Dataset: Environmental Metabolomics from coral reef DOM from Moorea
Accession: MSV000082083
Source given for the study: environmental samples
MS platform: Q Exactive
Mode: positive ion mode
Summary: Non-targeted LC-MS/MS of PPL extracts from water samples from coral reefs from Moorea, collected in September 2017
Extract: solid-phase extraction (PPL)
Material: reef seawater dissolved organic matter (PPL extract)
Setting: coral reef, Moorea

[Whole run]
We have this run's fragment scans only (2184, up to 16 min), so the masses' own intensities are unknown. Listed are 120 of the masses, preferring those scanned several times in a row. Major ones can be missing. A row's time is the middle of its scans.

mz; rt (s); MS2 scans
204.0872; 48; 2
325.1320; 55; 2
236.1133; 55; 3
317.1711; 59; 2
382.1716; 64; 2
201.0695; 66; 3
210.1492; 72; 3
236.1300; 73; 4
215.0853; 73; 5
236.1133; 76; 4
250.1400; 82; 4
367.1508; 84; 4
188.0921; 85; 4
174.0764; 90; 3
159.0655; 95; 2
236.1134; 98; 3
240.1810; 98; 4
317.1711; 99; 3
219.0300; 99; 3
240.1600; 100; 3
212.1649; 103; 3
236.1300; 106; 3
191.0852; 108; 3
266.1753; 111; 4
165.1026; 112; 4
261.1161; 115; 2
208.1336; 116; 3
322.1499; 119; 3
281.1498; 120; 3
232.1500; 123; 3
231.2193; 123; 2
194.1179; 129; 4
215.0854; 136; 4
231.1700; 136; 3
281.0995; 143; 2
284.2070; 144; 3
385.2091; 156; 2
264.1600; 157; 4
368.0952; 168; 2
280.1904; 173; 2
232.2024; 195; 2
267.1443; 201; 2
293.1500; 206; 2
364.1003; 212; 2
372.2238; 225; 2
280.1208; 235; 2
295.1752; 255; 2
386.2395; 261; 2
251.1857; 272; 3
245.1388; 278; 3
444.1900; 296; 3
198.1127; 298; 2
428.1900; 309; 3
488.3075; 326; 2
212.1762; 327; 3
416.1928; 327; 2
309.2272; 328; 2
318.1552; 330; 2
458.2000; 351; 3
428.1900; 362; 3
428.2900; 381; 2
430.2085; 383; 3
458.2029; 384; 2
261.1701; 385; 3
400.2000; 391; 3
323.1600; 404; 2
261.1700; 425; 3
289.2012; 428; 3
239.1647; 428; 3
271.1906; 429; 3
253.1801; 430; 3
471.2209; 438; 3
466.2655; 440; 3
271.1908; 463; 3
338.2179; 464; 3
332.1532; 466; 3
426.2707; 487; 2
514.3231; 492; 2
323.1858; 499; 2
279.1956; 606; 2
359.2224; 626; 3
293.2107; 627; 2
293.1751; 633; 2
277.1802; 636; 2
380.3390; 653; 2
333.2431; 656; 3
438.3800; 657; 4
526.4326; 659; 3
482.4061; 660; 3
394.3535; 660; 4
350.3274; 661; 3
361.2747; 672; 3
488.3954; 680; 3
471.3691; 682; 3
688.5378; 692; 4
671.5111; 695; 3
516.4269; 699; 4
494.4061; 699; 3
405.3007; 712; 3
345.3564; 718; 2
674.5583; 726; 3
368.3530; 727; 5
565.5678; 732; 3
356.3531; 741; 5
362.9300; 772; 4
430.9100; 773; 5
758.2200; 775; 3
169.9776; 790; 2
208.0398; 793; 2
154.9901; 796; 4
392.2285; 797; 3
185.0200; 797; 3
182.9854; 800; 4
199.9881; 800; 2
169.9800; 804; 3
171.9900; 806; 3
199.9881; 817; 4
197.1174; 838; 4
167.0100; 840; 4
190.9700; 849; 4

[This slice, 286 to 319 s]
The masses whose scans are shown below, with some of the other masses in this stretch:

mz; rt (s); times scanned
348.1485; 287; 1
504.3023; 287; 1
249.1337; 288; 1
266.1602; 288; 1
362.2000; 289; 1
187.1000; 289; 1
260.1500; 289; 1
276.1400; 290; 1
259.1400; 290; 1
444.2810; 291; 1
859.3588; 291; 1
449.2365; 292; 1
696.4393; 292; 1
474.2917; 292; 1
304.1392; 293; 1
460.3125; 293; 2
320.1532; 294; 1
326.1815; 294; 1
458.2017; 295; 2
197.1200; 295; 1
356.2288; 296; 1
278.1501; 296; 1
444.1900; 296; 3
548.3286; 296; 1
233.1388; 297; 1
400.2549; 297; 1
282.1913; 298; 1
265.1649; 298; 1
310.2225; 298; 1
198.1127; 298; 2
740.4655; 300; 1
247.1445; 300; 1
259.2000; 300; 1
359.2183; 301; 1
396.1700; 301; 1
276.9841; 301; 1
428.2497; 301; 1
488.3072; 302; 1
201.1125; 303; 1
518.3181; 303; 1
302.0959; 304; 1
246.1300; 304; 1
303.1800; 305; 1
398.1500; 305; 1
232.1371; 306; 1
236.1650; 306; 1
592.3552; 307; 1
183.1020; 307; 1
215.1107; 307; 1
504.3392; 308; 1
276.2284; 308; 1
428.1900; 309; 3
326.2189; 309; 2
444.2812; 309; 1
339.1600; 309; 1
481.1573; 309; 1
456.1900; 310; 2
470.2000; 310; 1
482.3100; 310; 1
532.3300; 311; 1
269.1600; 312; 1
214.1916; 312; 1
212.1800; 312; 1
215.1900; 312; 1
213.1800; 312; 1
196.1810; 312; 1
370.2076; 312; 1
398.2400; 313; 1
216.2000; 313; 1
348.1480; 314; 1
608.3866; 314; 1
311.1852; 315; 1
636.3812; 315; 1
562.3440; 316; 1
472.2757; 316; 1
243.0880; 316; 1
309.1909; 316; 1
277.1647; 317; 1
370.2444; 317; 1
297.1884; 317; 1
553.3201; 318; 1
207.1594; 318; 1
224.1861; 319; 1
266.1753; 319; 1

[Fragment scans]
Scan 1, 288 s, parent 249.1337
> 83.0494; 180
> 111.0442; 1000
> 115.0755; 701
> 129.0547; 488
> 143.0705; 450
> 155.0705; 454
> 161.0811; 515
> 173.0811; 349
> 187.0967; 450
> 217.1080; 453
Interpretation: Likely formula C11H20O6 ([M+H]+, ion C11H21O6+). Estimated probability 0.99.
Peaks:
- 217.1080 C10H17O5+ (CH4O lost)
- 187.0967 C9H15O4+ (C2H6O2 lost)
- 173.0811 C8H13O4+ (C3H8O2 lost)
- 161.0811 C7H13O4+ (C4H8O2 lost)
- 155.0705 C8H11O3+
- 143.0705 C7H11O3+
- 129.0547 C6H9O3+
- 115.0755 C6H11O2+
- 111.0442 C6H7O2+
- 83.0494 C5H7O+
Candidates for C11H20O6 [M+H]+, with the chance of each:
- 6-O-[2-(2-hydroxyethoxy)ethyl] 1-O-methyl hexanedioate, COC(=O)CCCCC(=O)OCCOCCO (in silico) 0.13
- O=C(O)CCCCCC(=O)OCCOCCO (in silico) 0.04
- something else 0.83

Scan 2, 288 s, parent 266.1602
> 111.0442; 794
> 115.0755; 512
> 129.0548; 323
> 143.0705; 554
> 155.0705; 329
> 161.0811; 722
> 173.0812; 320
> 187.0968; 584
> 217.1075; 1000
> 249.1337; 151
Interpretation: Elutes with scan 1, and the two masses fit one molecule, C11H20O6, as [M+H]+ there and [M+NH4]+ here. The ion is then C11H24NO6+.
Peaks:
- 249.1337 C11H21O6+ (NH3 lost)
- 217.1075 C10H17O5+
- 187.0968 C9H15O4+
- 173.0812 C8H13O4+
- 161.0811 C7H13O4+
- 155.0705 C8H11O3+
- 143.0705 C7H11O3+
- 129.0548 C6H9O3+
- 115.0755 C6H11O2+
- 111.0442 C6H7O2+
Candidates for C11H20O6 [M+NH4]+, with the chance of each:
- 6-O-[2-(2-hydroxyethoxy)ethyl] 1-O-methyl hexanedioate, COC(=O)CCCCC(=O)OCCOCCO (in silico) 0.15
- O=C(O)CCCCCC(=O)OCCOCCO (in silico) 0.03
- something else 0.82

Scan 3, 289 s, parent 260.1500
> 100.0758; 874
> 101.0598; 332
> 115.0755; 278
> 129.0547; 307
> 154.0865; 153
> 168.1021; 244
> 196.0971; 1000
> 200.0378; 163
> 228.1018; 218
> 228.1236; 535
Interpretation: Likely formula C12H21NO5 ([M+H]+, ion C12H22NO5+). Estimated probability 0.98.
Peaks:
- 228.1236 C11H18NO4+ (CH4O lost)
- 196.0971 C10H14NO3+
- 168.1021 C9H14NO2+ (C3H8O3 lost)
- 154.0865 C8H12NO2+
- 129.0547 C6H9O3+
- 115.0755 C6H11O2+
- 101.0598 C5H9O2+
- 100.0758 C5H10NO+

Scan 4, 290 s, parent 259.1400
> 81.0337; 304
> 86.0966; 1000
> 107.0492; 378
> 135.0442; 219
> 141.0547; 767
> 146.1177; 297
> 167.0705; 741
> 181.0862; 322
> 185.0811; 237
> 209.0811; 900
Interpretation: Fragments with one fitting formula: 146.1177 C7H16NO2+, 107.0492 C7H7O+, 86.0966 C5H12N+, 81.0337 C5H5O+. Often a marker: 86.0966 (leucine or isoleucine immonium); isomers are possible.

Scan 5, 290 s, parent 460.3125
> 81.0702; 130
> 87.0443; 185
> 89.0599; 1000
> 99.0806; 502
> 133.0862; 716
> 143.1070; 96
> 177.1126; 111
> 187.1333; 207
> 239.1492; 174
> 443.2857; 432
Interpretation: Likely formula C20H42O10 ([M+NH4]+, ion C20H46NO10+). Estimated probability 0.96. Likely class: Organooxygen compounds.
Peaks:
- 443.2857 C20H43O10+ (NH3 lost)
- 239.1492 C10H23O6+
- 187.1333 C10H19O3+
- 177.1126 C8H17O4+
- 143.1070 C8H15O2+
- 133.0862 C6H13O3+
- 99.0806 C6H11O+
- 89.0599 C4H9O2+
- 87.0443 C4H7O2+
- 81.0702 C6H9+

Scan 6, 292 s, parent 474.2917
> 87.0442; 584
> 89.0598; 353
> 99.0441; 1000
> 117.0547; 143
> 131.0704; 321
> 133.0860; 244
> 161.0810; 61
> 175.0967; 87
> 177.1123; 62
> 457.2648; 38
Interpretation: Likely formula C20H40O11 ([M+NH4]+, ion C20H44NO11+). Estimated probability 0.98.
Peaks:
- 177.1123 C8H17O4+
- 175.0967 C8H15O4+
- 161.0810 C7H13O4+
- 133.0860 C6H13O3+
- 131.0704 C6H11O3+
- 117.0547 C5H9O3+
- 99.0441 C5H7O2+
- 89.0598 C4H9O2+
- 87.0442 C4H7O2+
Candidates for C20H40O11 [M+NH4]+, with the chance of each:
- COC(=O)CCOCCOCCOCCOCCOCCOCCOCCOCCO 0.45
- something else 0.55

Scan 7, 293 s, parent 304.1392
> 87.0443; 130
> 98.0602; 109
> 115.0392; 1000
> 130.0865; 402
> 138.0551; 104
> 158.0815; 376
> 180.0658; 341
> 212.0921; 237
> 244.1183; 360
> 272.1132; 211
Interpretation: Likely formula C13H21NO7 ([M+H]+, ion C13H22NO7+). Estimated probability 0.98. Likely class: Carboxylic acids and derivatives.
Peaks:
- 272.1132 C12H18NO6+ (CH4O lost)
- 244.1183 C11H18NO5+ (C2H4O2 lost)
- 212.0921 C10H14NO4+ (C3H8O3 lost)
- 158.0815 C7H12NO3+
- 138.0551 C7H8NO2+
- 130.0865 C6H12NO2+
- 115.0392 C5H7O3+
- 98.0602 C5H8NO+
- 87.0443 C4H7O2+

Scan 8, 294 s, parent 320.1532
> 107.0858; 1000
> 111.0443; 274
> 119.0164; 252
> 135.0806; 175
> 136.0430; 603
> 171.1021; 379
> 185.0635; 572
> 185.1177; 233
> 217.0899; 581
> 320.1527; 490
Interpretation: Likely formula C14H25NO5S ([M+H]+, ion C14H26NO5S+). Estimated probability 0.86. Likely class: Carboxylic acids and derivatives.
Peaks:
- 320.1527 C14H26NO5S+ precursor
- 217.0899 C10H17O3S+
- 185.1177 C10H17O3+
- 185.0635 C9H13O2S+
- 171.1021 C9H15O3+
- 136.0430 C4H10NO2S+
- 135.0806 C9H11O+
- 119.0164 C4H7O2S+
- 111.0443 C6H7O2+
- 107.0858 C8H11+

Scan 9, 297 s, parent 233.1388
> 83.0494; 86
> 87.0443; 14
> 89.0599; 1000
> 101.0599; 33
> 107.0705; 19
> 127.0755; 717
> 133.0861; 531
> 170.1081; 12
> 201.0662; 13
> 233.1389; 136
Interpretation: Composition C11H21O5+; not identified further. Estimated probability 0.99.
Peaks:
- 233.1389 C11H21O5+ precursor
- 133.0861 C6H13O3+
- 127.0755 C7H11O2+
- 89.0599 C4H9O2+
- 83.0494 C5H7O+

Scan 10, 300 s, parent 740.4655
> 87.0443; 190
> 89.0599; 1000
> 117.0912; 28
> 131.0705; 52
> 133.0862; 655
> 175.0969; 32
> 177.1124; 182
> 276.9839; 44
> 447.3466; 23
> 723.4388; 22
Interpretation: Likely HO-PEG16-OH, OCCOCCOCCOCCOCCOCCOCCOCCOCCOCCOCCOCCOCCOCCOCCOCCO (C32H66O17, [M+NH4]+). Estimated probability 0.83. Likely class: Organooxygen compounds.
Peaks:
- 276.9839 C8H5O11+
- 177.1124 C8H17O4+ from *CCOCCOCCOCCO
- 133.0862 C6H13O3+ from *CCOCCOCCO
- 131.0705 C6H11O3+
- 89.0599 C4H9O2+ from *CCOCCO
- 87.0443 C4H7O2+
Candidates for C32H66O17 [M+NH4]+, with the chance of each:
- HO-PEG16-OH, OCCOCCOCCOCCOCCOCCOCCOCCOCCOCCOCCOCCOCCOCCOCCOCCO 0.83
- something else 0.17

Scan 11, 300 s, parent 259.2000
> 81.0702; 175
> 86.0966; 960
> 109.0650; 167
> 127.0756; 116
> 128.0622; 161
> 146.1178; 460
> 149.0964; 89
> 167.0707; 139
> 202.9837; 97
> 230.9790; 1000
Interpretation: Fragments with one fitting formula: 146.1178 C7H16NO2+, 127.0756 C7H11O2+, 86.0966 C5H12N+, 81.0702 C6H9+. Often a marker: 86.0966 (leucine or isoleucine immonium); isomers are possible.

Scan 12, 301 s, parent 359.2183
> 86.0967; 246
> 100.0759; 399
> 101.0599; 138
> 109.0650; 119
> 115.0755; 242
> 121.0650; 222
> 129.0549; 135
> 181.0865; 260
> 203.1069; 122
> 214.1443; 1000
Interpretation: Likely formula C17H30N2O6 ([M+H]+, ion C17H31N2O6+). Estimated probability 0.83.
Peaks:
- 214.1443 C11H20NO3+
- 181.0865 C10H13O3+
- 129.0549 C6H9O3+
- 121.0650 C8H9O+
- 115.0755 C6H11O2+
- 109.0650 C7H9O+
- 101.0599 C5H9O2+
- 100.0759 C5H10NO+
- 86.0967 C5H12N+

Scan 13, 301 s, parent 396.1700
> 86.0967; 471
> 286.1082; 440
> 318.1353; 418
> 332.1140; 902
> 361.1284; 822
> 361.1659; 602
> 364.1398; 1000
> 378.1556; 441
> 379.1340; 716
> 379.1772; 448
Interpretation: Probably not a sample metabolite as such: calcium adduct ion, CaC18H30NO6+. Estimated probability 0.70.

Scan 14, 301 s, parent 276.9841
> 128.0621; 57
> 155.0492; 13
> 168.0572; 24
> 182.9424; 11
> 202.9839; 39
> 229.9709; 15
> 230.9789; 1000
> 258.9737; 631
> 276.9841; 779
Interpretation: Reads as inorganic or metal-containing ion. Estimated probability 0.80.

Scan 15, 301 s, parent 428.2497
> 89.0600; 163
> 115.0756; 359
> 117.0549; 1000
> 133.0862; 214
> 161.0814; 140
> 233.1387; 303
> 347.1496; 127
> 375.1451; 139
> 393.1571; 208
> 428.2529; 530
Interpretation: Fragments with one fitting formula: 133.0862 C6H13O3+, 117.0549 C5H9O3+, 115.0756 C6H11O2+, 89.0600 C4H9O2+. Often a marker: 133.0862 (polyethylene glycol unit), 89.0600 (polyethylene glycol unit); isomers are possible. Candidate ion formulas, none certain: C18H38NO10+ 0.42.

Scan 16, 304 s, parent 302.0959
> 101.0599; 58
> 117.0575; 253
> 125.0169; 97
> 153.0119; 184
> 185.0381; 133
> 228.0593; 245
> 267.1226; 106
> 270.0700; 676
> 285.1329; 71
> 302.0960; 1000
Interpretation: Likely formula C15H15N3O2S ([M+H]+, ion C15H16N3O2S+). A better scan would help confirm this. Estimated probability 0.87.
Peaks:
- 302.0960 C15H16N3O2S+ precursor
- 270.0700 C14H12N3OS+ (CH4O lost)
- 228.0593 C12H10N3S+ (C3H6O2 lost)
- 185.0381 C7H9N2O2S+
- 153.0119 C6H5N2OS+
- 125.0169 C5H5N2S+
- 117.0575 C8H7N+•
- 101.0599 C5H9O2+

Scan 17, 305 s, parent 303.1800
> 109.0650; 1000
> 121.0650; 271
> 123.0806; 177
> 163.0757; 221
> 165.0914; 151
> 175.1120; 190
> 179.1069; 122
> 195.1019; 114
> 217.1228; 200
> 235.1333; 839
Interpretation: Likely formula C15H26O6 ([M+H]+, ion C15H27O6+). Estimated probability 0.85.
Peaks:
- 235.1333 C14H19O3+
- 217.1228 C14H17O2+
- 175.1120 C12H15O+
- 165.0914 C10H13O2+
- 163.0757 C10H11O2+
- 123.0806 C8H11O+
- 121.0650 C8H9O+
- 109.0650 C7H9O+

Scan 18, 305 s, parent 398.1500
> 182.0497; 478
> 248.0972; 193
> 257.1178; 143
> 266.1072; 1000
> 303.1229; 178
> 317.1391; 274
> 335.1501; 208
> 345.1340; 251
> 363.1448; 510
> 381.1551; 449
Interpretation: Likely formula C16H23N5O5S ([M+H]+, ion C16H24N5O5S+). Estimated probability 0.86.
Peaks:
- 303.1229 C15H17N3O4+•
- 266.1072 C11H16N5OS+
- 248.0972 C11H14N5S+
- 182.0497 C6H8N5S+
Candidates for C16H23N5O5S [M+H]+, with the chance of each:
- 2-Methylthioribosyl-trans-zeatin, CSc1nc(NCC=C(C)CO)c2ncn(C3OC(CO)C(O)C3O)c2n1 0.27
- something else 0.73

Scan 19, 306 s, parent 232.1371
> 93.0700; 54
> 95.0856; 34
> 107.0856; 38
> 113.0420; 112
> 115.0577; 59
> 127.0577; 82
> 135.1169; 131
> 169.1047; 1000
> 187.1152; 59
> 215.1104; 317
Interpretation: Composition C11H22NO2S+; not identified further. Estimated probability 0.99. Likely class: Carboxylic acids and derivatives.
Peaks:
- 215.1104 C11H19O2S+ (NH3 lost)
- 187.1152 C10H19OS+ (CH3NO lost)
- 169.1047 C10H17S+ (CH5NO2 lost)
- 135.1169 C10H15+
- 127.0577 C7H11S+
- 115.0577 C6H11S+
- 113.0420 C6H9S+
- 93.0700 C7H9+

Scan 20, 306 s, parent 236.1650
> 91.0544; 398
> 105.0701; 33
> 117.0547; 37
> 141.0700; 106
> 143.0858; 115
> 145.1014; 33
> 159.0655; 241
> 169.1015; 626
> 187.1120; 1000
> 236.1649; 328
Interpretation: Likely formula C14H18O2 ([M+NH4]+, ion C14H22NO2+). Estimated probability 0.85.
Peaks:
- 236.1649 C14H22NO2+ precursor
- 187.1120 C13H15O+
- 169.1015 C13H13+
- 143.0858 C11H11+
- 141.0700 C11H9+
- 91.0544 C7H7+

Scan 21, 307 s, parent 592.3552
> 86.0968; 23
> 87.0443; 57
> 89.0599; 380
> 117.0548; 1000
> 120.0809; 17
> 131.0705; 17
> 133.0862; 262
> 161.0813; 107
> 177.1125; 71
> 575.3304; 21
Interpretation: Likely COC(=O)COCCOCCOCCOCCOCCOCCOCCOCCOCCOCCOCCO (C25H50O14, [M+NH4]+). Estimated probability 0.74. Likely class: Carboxylic acids and derivatives.
Peaks:
- 177.1125 C8H17O4+ from *CCOCCOCCOCCO
- 161.0813 C7H13O4+
- 133.0862 C6H13O3+ from *CCOCCOCCO
- 117.0548 C5H9O3+
- 89.0599 C4H9O2+ from *CCOCCO
- 87.0443 C4H7O2+
Candidates for C25H50O14 [M+NH4]+, with the chance of each:
- COC(=O)COCCOCCOCCOCCOCCOCCOCCOCCOCCOCCOCCO 0.74
- something else 0.26

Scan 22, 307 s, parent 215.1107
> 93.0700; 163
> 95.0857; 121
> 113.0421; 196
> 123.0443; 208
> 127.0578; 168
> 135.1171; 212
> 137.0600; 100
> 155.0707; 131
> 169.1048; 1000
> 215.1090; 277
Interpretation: Likely formula C11H18O2S ([M+H]+, ion C11H19O2S+). Estimated probability 0.74.
Peaks:
- 215.1090 C11H19O2S+ precursor
- 169.1048 C10H17S+ (CH2O2 lost)
- 137.0600 C8H9O2+
- 135.1171 C10H15+ (CH4O2S lost)
- 127.0578 C7H11S+ (C4H8O2 lost)
- 123.0443 C7H7O2+
- 113.0421 C6H9S+
- 95.0857 C7H11+
- 93.0700 C7H9+

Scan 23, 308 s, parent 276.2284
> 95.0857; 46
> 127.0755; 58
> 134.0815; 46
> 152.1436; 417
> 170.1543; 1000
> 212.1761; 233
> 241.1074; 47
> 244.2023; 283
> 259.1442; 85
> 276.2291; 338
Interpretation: Tentative composition C13H30N3O3+. Another ion of the same compound would help confirm this. Estimated probability 0.76.
Peaks:
- 276.2291 C13H30N3O3+ precursor
- 244.2023 C12H26N3O2+ (CH4O lost)
- 212.1761 C11H22N3O+
- 170.1543 C10H20NO+
- 152.1436 C10H18N+
- 134.0815 C5H12NO3+
- 127.0755 C7H11O2+
- 95.0857 C7H11+

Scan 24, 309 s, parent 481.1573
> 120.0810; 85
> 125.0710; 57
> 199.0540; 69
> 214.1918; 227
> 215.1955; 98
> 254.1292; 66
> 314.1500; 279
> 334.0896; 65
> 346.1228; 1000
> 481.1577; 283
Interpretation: Fragments with one fitting formula: 125.0710 C6H9N2O+, 120.0810 C8H10N+.

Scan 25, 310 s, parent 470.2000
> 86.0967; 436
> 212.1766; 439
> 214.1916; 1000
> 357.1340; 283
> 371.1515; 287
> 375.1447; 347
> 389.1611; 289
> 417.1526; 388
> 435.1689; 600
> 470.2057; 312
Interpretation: Tentative composition C20H33NNaO10+. Another ion of the same compound would help confirm this. Estimated probability 0.81.
Peaks:
- 470.2057 C20H33NNaO10+ precursor
- 375.1447 C20H23O7+
- 86.0967 C5H12N+

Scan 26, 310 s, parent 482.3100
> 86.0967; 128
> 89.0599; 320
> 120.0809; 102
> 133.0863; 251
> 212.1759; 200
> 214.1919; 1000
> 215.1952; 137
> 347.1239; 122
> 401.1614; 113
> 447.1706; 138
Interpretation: Fragments with one fitting formula: 133.0863 C6H13O3+, 120.0809 C8H10N+, 89.0599 C4H9O2+, 86.0967 C5H12N+. Often a marker: 133.0863 (polyethylene glycol unit), 89.0599 (polyethylene glycol unit); isomers are possible.

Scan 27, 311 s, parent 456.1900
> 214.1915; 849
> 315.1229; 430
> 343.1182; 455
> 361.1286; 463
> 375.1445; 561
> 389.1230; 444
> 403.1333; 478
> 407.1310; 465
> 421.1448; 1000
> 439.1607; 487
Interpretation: No confident match or formula.

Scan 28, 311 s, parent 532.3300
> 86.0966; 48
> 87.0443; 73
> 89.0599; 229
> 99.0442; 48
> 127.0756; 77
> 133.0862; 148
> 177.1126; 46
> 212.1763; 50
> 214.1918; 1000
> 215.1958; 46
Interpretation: Fragments with one fitting formula: 133.0862 C6H13O3+, 127.0756 C7H11O2+, 89.0599 C4H9O2+, 87.0443 C4H7O2+. Often a marker: 89.0599 (polyethylene glycol unit); isomers are possible.

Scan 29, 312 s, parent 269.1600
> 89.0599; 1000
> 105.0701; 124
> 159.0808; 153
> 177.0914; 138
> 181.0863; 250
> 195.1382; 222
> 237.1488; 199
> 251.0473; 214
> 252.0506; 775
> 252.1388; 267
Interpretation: Tentative composition C11H25O7+. This spectrum alone may not be enough to confirm it. Much of the strong signal is not assigned to this ion.

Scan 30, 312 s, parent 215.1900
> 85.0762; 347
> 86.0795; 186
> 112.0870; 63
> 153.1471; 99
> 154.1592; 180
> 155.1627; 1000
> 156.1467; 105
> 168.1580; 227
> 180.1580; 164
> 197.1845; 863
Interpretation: Fragments with one fitting formula: 154.1592 C10H20N+.

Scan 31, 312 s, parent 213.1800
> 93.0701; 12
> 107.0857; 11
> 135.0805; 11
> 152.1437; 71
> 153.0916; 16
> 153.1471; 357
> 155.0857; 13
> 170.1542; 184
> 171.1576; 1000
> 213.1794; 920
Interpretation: Composition C11H22N3O+; not identified further. What was isolated is the M+1 isotope of that ion.

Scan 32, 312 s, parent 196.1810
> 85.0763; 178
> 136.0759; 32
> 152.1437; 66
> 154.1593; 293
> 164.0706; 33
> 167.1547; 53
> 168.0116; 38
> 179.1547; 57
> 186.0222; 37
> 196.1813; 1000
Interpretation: Tentative composition C11H22N3+. Estimated probability 0.89.
Peaks:
- 196.1813 C11H22N3+ precursor
- 179.1547 C11H19N2+ (NH3 lost)
- 167.1547 C10H19N2+ (CH3N lost)
- 154.1593 C10H20N+ (CH2N2 lost)
- 152.1437 C10H18N+ (CH4N2 lost)
- 85.0763 C4H9N2+

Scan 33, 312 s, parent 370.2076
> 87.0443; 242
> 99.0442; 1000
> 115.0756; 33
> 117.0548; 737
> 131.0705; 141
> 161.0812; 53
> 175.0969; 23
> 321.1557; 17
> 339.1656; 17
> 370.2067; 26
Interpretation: [M+NH4]+ of C15H28O9; a weak lead is COC(=O)CCOCCOCCOCCOCCOCCC(=O)O or something close to it. Estimated probability 0.51. Likely class: Carboxylic acids and derivatives.
Peaks:
- 370.2067 C15H32NO9+ precursor
- 161.0812 C7H13O4+
- 131.0705 C6H11O3+
- 117.0548 C5H9O3+
- 99.0442 C5H7O2+
- 87.0443 C4H7O2+
Candidates for C15H28O9 [M+NH4]+, with the chance of each:
- COC(=O)CCOCCOCCOCCOCCOCCC(=O)O 0.36
- COC(=O)CCOCCOCCOCCOCCOCC(=O)OC 0.16
- something else 0.48

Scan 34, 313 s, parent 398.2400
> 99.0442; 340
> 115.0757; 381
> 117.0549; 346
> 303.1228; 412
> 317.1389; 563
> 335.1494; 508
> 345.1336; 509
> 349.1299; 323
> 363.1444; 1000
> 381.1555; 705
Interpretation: Fragments with one fitting formula: 117.0549 C5H9O3+, 115.0757 C6H11O2+, 99.0442 C5H7O2+.

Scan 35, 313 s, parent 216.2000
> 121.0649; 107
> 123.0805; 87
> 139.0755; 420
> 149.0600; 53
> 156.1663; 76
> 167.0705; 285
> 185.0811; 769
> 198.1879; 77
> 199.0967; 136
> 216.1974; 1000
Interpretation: No confident match or formula.

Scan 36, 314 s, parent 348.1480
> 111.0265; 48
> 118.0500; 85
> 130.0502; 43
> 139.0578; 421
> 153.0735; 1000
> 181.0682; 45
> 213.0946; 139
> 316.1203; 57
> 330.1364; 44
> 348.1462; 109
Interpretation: Tentative composition C15H26NO6S+. Estimated probability 0.81.
Peaks:
- 348.1462 C15H26NO6S+ precursor
- 330.1364 C15H24NO5S+ (H2O lost)
- 213.0946 C11H17O2S+
- 181.0682 C10H13OS+
- 153.0735 C9H13S+
- 139.0578 C8H11S+
- 130.0502 C5H8NO3+
- 118.0500 C4H8NO3+
- 111.0265 C6H7S+

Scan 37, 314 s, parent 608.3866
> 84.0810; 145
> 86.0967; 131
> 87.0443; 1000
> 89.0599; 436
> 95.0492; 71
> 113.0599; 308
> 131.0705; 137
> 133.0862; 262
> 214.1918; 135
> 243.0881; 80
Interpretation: Likely HO-PEG13-OH, OCCOCCOCCOCCOCCOCCOCCOCCOCCOCCOCCOCCOCCO (C26H54O14, [M+NH4]+). Estimated probability 0.77. Likely class: Organooxygen compounds.
Peaks:
- 133.0862 C6H13O3+ from *CCOCCOCCO
- 131.0705 C6H11O3+
- 113.0599 C6H9O2+
- 95.0492 C6H7O+
- 89.0599 C4H9O2+ from *CCOCCO
- 87.0443 C4H7O2+
Candidates for C26H54O14 [M+NH4]+, with the chance of each:
- HO-PEG13-OH, OCCOCCOCCOCCOCCOCCOCCOCCOCCOCCOCCOCCOCCO 0.77
- something else 0.23

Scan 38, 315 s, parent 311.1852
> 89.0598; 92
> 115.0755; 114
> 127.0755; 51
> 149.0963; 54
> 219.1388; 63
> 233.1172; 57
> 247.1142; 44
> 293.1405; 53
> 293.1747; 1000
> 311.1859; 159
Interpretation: Tentative composition C17H27O5+. Estimated probability 0.79.
Peaks:
- 311.1859 C17H27O5+ precursor
- 293.1747 C17H25O4+ (H2O lost)
- 233.1172 C14H17O3+
- 219.1388 C14H19O2+ (C3H8O3 lost)
- 149.0963 C10H13O+
- 127.0755 C7H11O2+
- 115.0755 C6H11O2+

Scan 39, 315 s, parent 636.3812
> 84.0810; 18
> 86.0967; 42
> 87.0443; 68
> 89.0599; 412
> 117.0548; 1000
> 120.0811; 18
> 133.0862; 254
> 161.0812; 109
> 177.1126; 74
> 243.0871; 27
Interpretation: Likely COC(=O)COCCOCCOCCOCCOCCOCCOCCOCCOCCOCCOCCOCCO (C27H54O15, [M+NH4]+). Estimated probability 0.73. Likely class: Carboxylic acids and derivatives.
Peaks:
- 177.1126 C8H17O4+ from *CCOCCOCCOCCO
- 161.0812 C7H13O4+
- 133.0862 C6H13O3+ from *CCOCCOCCO
- 117.0548 C5H9O3+
- 89.0599 C4H9O2+ from *CCOCCO
- 87.0443 C4H7O2+
Candidates for C27H54O15 [M+NH4]+, with the chance of each:
- COC(=O)COCCOCCOCCOCCOCCOCCOCCOCCOCCOCCOCCOCCO 0.73
- O=C(O)CCOCCOCCOCCOCCOCCOCCOCCOCCOCCOCCOCCOCCO 0.06
- something else 0.21

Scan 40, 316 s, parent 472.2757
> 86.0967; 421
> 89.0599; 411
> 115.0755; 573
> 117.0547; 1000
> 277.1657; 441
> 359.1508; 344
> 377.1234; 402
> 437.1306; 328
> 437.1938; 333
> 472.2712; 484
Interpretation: Tentative composition C20H42NO11+. Much of the strong signal is not assigned to this ion.

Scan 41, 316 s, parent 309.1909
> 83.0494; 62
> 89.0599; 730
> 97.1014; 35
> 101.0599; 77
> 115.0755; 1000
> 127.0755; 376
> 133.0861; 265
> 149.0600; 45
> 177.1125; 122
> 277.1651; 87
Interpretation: Tentative composition C14H29O7+. Another ion of the same compound would help confirm this. Estimated probability 0.68.
Peaks:
- 277.1651 C13H25O6+ (CH4O lost)
- 177.1125 C8H17O4+
- 149.0600 C9H9O2+
- 133.0861 C6H13O3+
- 127.0755 C7H11O2+
- 115.0755 C6H11O2+
- 101.0599 C5H9O2+
- 89.0599 C4H9O2+
- 83.0494 C5H7O+

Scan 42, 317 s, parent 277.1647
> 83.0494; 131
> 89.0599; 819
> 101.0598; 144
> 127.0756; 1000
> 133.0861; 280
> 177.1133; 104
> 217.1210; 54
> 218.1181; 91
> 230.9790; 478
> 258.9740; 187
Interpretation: Tentative composition C13H25O6+. Estimated probability 0.80.
Peaks:
- 177.1133 C8H17O4+
- 133.0861 C6H13O3+
- 127.0756 C7H11O2+
- 101.0598 C5H9O2+
- 89.0599 C4H9O2+
- 83.0494 C5H7O+

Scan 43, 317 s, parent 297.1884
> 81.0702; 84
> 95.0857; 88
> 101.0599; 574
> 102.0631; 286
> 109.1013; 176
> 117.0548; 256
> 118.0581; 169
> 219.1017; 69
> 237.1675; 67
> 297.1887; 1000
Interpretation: Losses from the precursor: C2H4O2 to 237.1675. Fragments with one fitting formula: 109.1013 C8H13+, 101.0599 C5H9O2+, 95.0857 C7H11+, 81.0702 C6H9+.

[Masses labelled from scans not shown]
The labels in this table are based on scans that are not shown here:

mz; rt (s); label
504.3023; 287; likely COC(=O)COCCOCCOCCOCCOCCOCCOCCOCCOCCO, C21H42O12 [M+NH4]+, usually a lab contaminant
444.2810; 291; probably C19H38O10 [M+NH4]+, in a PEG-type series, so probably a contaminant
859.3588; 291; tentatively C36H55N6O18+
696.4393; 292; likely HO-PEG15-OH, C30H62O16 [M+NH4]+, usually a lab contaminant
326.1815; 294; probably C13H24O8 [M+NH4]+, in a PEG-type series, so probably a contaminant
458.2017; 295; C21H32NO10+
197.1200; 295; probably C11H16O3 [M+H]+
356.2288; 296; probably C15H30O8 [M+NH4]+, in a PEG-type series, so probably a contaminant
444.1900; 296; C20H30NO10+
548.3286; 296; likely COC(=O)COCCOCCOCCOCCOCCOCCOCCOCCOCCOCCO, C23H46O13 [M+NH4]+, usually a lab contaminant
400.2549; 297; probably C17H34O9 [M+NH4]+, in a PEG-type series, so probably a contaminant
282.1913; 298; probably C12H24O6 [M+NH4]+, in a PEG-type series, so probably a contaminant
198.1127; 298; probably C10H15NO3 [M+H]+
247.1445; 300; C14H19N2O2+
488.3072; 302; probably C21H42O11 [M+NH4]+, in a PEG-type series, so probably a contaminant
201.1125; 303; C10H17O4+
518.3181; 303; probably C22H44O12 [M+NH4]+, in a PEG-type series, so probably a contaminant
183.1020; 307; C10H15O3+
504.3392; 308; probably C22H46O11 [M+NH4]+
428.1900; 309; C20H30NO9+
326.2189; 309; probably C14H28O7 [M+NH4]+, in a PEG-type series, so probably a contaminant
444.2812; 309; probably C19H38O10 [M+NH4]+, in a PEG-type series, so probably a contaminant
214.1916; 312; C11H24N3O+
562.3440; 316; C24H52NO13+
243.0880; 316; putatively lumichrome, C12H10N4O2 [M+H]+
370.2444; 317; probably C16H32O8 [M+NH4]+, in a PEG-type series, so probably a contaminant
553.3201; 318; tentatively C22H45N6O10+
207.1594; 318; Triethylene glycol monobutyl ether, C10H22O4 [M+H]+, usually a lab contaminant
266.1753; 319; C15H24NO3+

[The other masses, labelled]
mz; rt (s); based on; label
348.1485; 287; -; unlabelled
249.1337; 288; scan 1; probably C11H20O6 [M+H]+
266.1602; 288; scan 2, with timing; probably [M+NH4]+ of the molecule that gives 249.1337 (C11H20O6)
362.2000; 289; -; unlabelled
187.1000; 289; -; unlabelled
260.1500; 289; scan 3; probably C12H21NO5 [M+H]+
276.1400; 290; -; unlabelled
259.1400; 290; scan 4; unlabelled
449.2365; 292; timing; probably [M+Na]+ of the molecule that gives 444.2810 (C19H38O10), in a PEG-type series, so probably a contaminant
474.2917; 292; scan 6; probably C20H40O11 [M+NH4]+, in a PEG-type series, so probably a contaminant
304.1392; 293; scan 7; probably C13H21NO7 [M+H]+
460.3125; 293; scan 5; probably C20H42O10 [M+NH4]+
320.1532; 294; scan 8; probably C14H25NO5S [M+H]+
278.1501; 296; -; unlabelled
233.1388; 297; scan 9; C11H21O5+
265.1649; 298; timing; probably [M+H]+ of the molecule that gives 282.1913 (C12H24O6), in a PEG-type series, so probably a contaminant
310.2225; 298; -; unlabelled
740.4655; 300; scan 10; likely HO-PEG16-OH, C32H66O17 [M+NH4]+, usually a lab contaminant
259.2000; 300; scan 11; unlabelled
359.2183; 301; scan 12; probably C17H30N2O6 [M+H]+
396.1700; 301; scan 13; probably a calcium adduct ion
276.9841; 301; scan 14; probably an inorganic or metal-containing ion
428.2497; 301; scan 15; unlabelled
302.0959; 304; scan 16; probably C15H15N3O2S [M+H]+
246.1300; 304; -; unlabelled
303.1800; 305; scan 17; probably C15H26O6 [M+H]+
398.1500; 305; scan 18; probably C16H23N5O5S [M+H]+
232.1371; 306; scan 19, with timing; probably [M+NH4]+ of the molecule that gives 215.1107 (C11H18O2S)
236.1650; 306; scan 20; probably C14H18O2 [M+NH4]+
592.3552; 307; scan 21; likely COC(=O)COCCOCCOCCOCCOCCOCCOCCOCCOCCOCCOCCO, C25H50O14 [M+NH4]+, usually a lab contaminant
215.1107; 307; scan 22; probably C11H18O2S [M+H]+
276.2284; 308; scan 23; tentatively C13H30N3O3+
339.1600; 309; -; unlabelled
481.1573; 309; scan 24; unlabelled
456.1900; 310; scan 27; unlabelled
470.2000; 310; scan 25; tentatively C20H33NNaO10+
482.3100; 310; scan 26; unlabelled
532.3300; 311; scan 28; unlabelled
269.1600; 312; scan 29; tentatively C11H25O7+ (the spectrum may be mixed)
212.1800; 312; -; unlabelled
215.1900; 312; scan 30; unlabelled
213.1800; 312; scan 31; perhaps an isotope peak of C11H22N3O+
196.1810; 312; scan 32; tentatively C11H22N3+
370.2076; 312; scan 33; tentatively COC(=O)CCOCCOCCOCCOCCOCCC(=O)O or an isomer, C15H28O9 [M+NH4]+, usually a lab contaminant
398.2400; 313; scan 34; unlabelled
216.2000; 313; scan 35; unlabelled
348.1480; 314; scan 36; tentatively C15H26NO6S+
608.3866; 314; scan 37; likely HO-PEG13-OH, C26H54O14 [M+NH4]+, usually a lab contaminant
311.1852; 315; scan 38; tentatively C17H27O5+
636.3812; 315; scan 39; likely COC(=O)COCCOCCOCCOCCOCCOCCOCCOCCOCCOCCOCCOCCO, C27H54O15 [M+NH4]+, usually a lab contaminant
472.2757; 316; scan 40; tentatively C20H42NO11+ (the spectrum may be mixed)
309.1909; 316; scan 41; tentatively C14H29O7+, in a PEG-type series, so probably a contaminant
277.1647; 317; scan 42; tentatively C13H25O6+
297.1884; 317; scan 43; unlabelled
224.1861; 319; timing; probably [M+NH4]+ of the molecule that gives 207.1594 (Triethylene glycol monobutyl ether), usually a lab contaminant

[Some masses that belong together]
- At 288 s, 2 masses probably come from one molecule, C11H20O6: 249.1337 [M+H]+ and 266.1602 [M+NH4]+.
- At 291 s, 2 masses probably come from one molecule, C19H38O10, in a PEG-type series, so probably a contaminant: 444.2810 [M+NH4]+ and 449.2365 [M+Na]+.
- At 298 s, 2 masses probably come from one molecule, C12H24O6, in a PEG-type series, so probably a contaminant: 282.1913 [M+NH4]+ and 265.1649 [M+H]+.
- At 307 s, 2 masses probably come from one molecule, C11H18O2S: 215.1107 [M+H]+ and 232.1371 [M+NH4]+.
- At 318 s, 2 masses probably come from one molecule, Triethylene glycol monobutyl ether (C10H22O4), usually a lab contaminant: 207.1594 [M+H]+ and 224.1861 [M+NH4]+.